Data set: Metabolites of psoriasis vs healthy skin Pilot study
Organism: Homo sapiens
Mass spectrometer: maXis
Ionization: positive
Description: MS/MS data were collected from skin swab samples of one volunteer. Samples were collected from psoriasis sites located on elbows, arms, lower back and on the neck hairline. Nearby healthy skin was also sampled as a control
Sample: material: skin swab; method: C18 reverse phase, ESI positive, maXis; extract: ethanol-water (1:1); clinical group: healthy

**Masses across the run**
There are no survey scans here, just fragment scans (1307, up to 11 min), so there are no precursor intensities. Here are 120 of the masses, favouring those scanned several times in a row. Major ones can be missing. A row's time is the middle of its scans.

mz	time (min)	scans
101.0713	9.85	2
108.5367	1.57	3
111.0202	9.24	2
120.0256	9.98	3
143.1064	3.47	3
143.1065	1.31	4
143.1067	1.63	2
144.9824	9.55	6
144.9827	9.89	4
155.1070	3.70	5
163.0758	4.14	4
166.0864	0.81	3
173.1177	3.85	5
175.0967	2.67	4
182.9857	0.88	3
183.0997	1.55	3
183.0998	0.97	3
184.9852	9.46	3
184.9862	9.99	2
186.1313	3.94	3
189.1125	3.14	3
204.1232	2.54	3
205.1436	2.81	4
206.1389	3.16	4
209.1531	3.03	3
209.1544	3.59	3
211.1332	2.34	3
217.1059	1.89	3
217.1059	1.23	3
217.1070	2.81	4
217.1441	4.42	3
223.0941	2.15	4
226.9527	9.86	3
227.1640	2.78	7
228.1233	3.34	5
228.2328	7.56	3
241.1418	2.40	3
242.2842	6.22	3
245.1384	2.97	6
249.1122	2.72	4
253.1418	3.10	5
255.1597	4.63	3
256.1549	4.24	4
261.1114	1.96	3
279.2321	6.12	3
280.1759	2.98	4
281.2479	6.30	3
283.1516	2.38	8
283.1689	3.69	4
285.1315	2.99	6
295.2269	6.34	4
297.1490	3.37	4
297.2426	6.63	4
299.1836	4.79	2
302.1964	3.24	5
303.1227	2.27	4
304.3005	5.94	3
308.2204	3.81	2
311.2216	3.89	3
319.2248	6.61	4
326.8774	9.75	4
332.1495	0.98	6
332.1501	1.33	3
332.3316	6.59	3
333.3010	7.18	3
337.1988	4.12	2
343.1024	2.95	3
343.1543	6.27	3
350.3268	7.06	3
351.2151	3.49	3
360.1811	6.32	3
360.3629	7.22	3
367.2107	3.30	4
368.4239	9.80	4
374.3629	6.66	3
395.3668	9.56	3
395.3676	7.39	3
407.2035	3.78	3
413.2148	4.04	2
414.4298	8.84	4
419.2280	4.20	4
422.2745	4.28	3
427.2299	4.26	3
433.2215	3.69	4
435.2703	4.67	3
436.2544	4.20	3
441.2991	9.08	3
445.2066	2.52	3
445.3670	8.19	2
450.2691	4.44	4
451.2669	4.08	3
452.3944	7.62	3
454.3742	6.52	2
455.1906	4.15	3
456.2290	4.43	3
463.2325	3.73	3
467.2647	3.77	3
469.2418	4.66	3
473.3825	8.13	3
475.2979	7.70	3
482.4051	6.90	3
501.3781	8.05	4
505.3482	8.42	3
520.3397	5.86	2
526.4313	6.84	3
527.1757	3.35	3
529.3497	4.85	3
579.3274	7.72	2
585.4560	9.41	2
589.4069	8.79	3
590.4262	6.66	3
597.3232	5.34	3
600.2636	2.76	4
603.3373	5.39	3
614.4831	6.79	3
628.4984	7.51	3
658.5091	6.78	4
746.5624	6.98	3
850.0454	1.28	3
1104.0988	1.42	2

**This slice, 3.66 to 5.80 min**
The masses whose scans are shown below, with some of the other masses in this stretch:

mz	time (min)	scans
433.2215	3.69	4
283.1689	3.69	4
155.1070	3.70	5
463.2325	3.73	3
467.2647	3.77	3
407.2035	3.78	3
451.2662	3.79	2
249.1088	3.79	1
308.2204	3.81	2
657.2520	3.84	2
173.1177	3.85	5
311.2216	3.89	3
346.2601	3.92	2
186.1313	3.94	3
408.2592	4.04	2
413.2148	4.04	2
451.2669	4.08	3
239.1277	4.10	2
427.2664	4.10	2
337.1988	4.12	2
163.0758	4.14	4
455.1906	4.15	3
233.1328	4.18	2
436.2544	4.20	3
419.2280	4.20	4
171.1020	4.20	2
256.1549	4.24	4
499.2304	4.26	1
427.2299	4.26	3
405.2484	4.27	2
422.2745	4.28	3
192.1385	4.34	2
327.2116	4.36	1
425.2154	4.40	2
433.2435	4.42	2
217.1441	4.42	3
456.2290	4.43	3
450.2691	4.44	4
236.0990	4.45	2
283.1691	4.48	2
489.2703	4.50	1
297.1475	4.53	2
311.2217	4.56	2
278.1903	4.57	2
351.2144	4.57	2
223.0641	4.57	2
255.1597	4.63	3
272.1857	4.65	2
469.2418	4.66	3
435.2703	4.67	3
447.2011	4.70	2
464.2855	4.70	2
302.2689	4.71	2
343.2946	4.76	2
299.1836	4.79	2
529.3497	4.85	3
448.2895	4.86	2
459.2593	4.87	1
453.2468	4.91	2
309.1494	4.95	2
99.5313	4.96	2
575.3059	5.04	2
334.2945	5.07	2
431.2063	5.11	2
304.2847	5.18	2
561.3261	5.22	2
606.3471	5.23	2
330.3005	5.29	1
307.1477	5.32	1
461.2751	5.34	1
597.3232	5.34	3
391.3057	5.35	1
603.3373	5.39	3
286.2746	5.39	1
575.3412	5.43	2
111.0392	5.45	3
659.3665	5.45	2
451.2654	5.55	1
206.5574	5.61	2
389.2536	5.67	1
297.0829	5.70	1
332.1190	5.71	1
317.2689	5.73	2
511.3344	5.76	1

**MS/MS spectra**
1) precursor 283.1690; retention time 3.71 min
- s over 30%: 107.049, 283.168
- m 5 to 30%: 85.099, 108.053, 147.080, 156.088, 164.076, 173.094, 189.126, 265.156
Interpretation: Composition C19H23O2+; not identified further. May be an in-source fragment.
Peak formulas, by exact mass: 283.168 C19H23O2+ (precursor) | 147.080 C10H11O+ | 107.049 C7H7O+

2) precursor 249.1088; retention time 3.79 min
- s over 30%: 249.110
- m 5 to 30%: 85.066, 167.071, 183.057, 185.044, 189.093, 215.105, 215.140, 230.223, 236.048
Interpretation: Tentative composition C12H18NaO4+. This ion alone may not settle the call.

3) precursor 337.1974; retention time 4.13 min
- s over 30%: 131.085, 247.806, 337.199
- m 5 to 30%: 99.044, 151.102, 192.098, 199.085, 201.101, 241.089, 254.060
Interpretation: Tentative composition C17H30NaO5+. The call may need more than this one scan. Some main peaks are unassigned, so the spectrum may be mixed.

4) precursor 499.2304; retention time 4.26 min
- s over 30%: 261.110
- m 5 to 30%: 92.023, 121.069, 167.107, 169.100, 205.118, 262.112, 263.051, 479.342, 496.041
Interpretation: Composition C26H36NaO8+; not identified further.
Peak formulas, by exact mass: 263.051 C11H12NaO6+ | 261.110 C13H18NaO4+ | 167.107 C10H15O2+

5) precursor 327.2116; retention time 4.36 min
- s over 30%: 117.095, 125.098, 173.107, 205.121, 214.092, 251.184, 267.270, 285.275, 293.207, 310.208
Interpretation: Formula: undetermined. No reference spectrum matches.

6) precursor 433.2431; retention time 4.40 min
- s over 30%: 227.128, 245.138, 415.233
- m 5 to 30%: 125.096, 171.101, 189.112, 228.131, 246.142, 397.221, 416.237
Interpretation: Tentative composition C21H37O9+.
Peak formulas, by exact mass: 415.233 C21H35O8+ (H2O lost) | 397.221 C21H33O7+ (2 H2O lost) | 245.138 C12H21O5+ | 227.128 C12H19O4+ | 189.112 C9H17O4+ | 171.101 C9H15O3+ | 125.096 C8H13O+

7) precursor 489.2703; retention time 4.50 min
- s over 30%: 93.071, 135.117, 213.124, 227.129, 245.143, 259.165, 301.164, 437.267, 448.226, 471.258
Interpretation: Mass differences fit H2O to 471.258. Small ions: 135.117 C10H15+. Formula: undetermined. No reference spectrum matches.

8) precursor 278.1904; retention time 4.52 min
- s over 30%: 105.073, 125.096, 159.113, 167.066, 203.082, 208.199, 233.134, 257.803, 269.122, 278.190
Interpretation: Composition C20H24N+; not identified further. A better scan would help confirm this. Some main peaks are unassigned, so the spectrum may be mixed.

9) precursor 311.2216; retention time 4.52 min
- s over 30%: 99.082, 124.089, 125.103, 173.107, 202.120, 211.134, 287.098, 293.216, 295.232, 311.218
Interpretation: Small ions: 173.107 C11H13N2+. Formula: undetermined. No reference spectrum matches.

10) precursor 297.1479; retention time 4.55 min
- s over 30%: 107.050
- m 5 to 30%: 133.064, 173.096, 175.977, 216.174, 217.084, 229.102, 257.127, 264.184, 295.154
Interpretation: Likely formula C19H20O3 ([M+H]+, ion C19H21O3+). A better scan would help confirm this.
Peak formulas, by exact mass: 229.102 C18H13+ | 173.096 C12H13O+ | 133.064 C9H9O+ | 107.050 C7H7O+
Possible structures for C19H20O3 [M+H]+ (probability): Platyphyllenone, O=C(C=CCCc1ccc(O)cc1)CCc1ccc(O)cc1 (0.19) | not listed (0.81)

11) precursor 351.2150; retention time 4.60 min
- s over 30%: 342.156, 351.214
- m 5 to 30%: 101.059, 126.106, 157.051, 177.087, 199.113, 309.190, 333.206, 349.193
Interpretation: Tentative composition C18H32NaO5+. This ion alone may not settle the call.

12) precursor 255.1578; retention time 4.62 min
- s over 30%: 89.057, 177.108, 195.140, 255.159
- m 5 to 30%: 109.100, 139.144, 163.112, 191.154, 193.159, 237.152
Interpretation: Mass differences fit C6H10O4 to 109.100. Small ions: 163.112 C11H15O+. Formula: undetermined. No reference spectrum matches.

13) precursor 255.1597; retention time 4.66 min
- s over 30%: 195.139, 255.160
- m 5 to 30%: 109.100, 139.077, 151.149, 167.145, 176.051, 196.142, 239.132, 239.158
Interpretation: Tentative composition C14H23O4+.

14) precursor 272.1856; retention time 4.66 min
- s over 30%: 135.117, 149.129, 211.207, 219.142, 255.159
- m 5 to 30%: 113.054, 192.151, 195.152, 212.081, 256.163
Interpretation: Tentative composition C14H26NO4+. Some main peaks are unassigned, so the spectrum may be mixed.

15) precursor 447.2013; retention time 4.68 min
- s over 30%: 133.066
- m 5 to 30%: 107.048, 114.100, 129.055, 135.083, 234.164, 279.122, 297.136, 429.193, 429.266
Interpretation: Tentative composition C24H31O8+.

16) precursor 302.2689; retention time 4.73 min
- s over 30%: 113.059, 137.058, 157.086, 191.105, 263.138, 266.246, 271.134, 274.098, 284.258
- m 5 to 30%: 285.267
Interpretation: Tentative composition C17H36NO3+. A better scan would help confirm this. Some main peaks are unassigned, so the spectrum may be mixed.

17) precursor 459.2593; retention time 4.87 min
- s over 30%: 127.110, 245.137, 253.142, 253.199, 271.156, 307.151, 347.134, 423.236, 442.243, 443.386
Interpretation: Mass differences fit 2 H2O to 423.236. Formula: undetermined. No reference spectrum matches.

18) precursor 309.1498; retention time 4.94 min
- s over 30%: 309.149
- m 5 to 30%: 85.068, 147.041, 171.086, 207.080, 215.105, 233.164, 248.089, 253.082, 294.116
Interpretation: Tentative composition C20H21O3+. A better scan would help confirm this. Some main peaks are unassigned, so the spectrum may be mixed.

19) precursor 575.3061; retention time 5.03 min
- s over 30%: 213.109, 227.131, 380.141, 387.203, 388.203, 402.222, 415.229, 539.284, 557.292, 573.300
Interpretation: Tentative composition C28H47O12+. The call may need more than this one scan.

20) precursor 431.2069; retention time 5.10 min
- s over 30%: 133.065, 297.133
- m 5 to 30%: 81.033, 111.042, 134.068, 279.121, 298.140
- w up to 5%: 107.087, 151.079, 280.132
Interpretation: Likely formula C24H30O7 ([M+H]+, ion C24H31O7+). Likely class: Benzene and substituted derivatives.
Peak formulas, by exact mass: 298.140 C15H22O6+• | 297.133 C15H21O6+ | 133.065 C9H9O+ | 81.033 C5H5O+

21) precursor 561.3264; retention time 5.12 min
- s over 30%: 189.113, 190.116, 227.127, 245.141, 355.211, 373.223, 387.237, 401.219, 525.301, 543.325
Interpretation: Tentative composition C28H49O11+. A better scan would help confirm this. Some main peaks are unassigned, so the spectrum may be mixed.

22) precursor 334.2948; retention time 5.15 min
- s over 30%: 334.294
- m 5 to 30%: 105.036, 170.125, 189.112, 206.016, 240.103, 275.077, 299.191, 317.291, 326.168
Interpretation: Tentative composition C18H40NO4+. A better scan would help confirm this. Some main peaks are unassigned, so the spectrum may be mixed.

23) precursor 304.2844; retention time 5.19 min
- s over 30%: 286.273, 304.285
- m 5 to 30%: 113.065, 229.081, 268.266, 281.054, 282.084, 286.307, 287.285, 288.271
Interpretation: Composition C17H38NO3+; not identified further. A better scan would help confirm this.

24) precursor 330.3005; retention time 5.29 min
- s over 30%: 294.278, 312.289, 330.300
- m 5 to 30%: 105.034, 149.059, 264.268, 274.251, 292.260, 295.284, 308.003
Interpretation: Composition C19H40NO3+; not identified further.
Peak formulas, by exact mass: 330.300 C19H40NO3+ (precursor) | 312.289 C19H38NO2+ (H2O lost) | 294.278 C19H36NO+ (2 H2O lost) | 264.268 C18H34N+
Possible structures for C19H39NO3 [M+H]+ (probability): Penaresidin A, CCC(C)C(O)CCCCCCCCCCC1NC(CO)C1O (0.10) | 3,4-dihydroxy-N-pentadecylbutanamide, CCCCCCCCCCCCCCCNC(=O)CC(O)CO (0.08) | Penaresidin B, CC(C)CC(O)CCCCCCCCCCC1NC(CO)C1O (0.07) | not listed (0.75)

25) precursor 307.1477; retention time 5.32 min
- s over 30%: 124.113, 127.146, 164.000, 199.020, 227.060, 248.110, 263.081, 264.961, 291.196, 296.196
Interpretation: Formula: undetermined. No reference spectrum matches.

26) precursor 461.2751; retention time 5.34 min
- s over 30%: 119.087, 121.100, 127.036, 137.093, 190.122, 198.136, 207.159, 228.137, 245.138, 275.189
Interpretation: Formula: undetermined. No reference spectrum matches.

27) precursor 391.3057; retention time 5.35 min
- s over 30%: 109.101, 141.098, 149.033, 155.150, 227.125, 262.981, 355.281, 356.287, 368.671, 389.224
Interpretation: Small ions: 109.101 C8H13+. Formula: undetermined. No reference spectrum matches.

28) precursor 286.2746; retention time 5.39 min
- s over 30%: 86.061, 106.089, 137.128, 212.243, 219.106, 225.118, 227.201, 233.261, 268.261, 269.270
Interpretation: Composition C17H36NO2+; not identified further. Some main peaks are unassigned, so the spectrum may be mixed.

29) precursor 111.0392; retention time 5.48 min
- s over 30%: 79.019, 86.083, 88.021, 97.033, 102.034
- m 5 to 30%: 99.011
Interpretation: Formula: undetermined. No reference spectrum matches.

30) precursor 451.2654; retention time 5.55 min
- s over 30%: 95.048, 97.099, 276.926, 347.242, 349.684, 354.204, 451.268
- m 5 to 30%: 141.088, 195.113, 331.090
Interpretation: Formula: undetermined. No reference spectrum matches.

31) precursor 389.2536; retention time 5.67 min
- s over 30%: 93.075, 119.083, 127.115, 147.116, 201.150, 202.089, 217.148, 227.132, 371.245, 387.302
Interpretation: Formula: undetermined. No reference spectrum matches.

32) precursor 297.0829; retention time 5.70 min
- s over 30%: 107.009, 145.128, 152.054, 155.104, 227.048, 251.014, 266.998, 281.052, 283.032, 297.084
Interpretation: Formula: undetermined. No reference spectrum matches.

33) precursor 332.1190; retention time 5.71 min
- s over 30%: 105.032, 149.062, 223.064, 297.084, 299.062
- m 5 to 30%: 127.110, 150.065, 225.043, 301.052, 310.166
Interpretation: Formula: undetermined. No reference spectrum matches.

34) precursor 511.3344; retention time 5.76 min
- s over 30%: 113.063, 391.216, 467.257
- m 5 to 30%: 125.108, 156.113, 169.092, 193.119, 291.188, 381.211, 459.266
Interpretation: Small ions: 156.113 C7H14N3O+, 125.108 C7H13N2+. Formula: undetermined. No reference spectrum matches.

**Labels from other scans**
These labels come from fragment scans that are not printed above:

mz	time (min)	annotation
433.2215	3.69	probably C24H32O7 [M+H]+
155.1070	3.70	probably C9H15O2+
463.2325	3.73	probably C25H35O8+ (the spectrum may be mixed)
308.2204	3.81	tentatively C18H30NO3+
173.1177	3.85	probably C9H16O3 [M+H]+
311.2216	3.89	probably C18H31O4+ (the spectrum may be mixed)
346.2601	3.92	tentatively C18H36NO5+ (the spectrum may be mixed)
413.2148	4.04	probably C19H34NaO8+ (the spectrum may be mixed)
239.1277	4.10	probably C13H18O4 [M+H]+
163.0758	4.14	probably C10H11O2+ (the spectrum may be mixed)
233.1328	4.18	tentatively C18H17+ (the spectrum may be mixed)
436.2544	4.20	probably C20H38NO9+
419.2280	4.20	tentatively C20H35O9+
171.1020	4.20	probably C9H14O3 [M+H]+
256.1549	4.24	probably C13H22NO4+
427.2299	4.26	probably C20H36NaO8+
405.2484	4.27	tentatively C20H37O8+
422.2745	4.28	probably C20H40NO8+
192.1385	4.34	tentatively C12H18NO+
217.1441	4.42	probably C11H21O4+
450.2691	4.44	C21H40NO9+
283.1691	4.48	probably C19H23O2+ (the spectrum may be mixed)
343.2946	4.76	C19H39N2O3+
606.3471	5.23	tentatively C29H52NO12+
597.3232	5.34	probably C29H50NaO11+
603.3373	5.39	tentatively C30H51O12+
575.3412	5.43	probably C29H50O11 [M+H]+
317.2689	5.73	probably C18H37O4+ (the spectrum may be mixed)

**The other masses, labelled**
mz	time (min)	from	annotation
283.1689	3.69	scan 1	probably C19H23O2+
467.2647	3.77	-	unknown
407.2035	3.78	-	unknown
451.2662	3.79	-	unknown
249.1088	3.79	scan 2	tentatively C12H18NaO4+
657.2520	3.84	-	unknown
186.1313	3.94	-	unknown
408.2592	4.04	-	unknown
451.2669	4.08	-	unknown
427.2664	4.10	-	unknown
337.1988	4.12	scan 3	tentatively C17H30NaO5+ (the spectrum may be mixed)
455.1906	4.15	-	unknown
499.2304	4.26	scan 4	C26H36NaO8+
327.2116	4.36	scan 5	unknown
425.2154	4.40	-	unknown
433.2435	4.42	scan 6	tentatively C21H37O9+
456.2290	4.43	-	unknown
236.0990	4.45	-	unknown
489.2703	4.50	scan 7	unknown
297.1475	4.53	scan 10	probably C19H20O3 [M+H]+
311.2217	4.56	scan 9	unknown
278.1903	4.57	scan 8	probably C20H24N+ (the spectrum may be mixed)
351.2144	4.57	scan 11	tentatively C18H32NaO5+
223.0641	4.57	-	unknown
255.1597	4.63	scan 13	tentatively C14H23O4+
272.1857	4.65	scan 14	tentatively C14H26NO4+ (the spectrum may be mixed)
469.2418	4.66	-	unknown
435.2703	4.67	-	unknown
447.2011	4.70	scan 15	tentatively C24H31O8+
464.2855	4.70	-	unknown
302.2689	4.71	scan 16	tentatively C17H36NO3+ (the spectrum may be mixed)
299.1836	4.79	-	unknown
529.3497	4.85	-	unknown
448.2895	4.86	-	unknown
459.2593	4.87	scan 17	unknown
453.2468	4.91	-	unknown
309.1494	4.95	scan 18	tentatively C20H21O3+ (the spectrum may be mixed)
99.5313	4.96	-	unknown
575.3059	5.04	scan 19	tentatively C28H47O12+
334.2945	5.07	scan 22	tentatively C18H40NO4+ (the spectrum may be mixed)
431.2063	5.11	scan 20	probably C24H30O7 [M+H]+
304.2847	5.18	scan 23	probably C17H38NO3+
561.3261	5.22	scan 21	tentatively C28H49O11+ (the spectrum may be mixed)
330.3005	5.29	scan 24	C19H40NO3+
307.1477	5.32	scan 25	unknown
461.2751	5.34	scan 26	unknown
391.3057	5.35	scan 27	unknown
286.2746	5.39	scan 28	probably C17H36NO2+ (the spectrum may be mixed)
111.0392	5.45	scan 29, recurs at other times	unknown (perhaps background, or a peak's tail)
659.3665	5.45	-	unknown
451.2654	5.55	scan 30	unknown
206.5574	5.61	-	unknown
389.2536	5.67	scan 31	unknown
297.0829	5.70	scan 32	unknown
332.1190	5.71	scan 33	unknown
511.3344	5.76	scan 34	unknown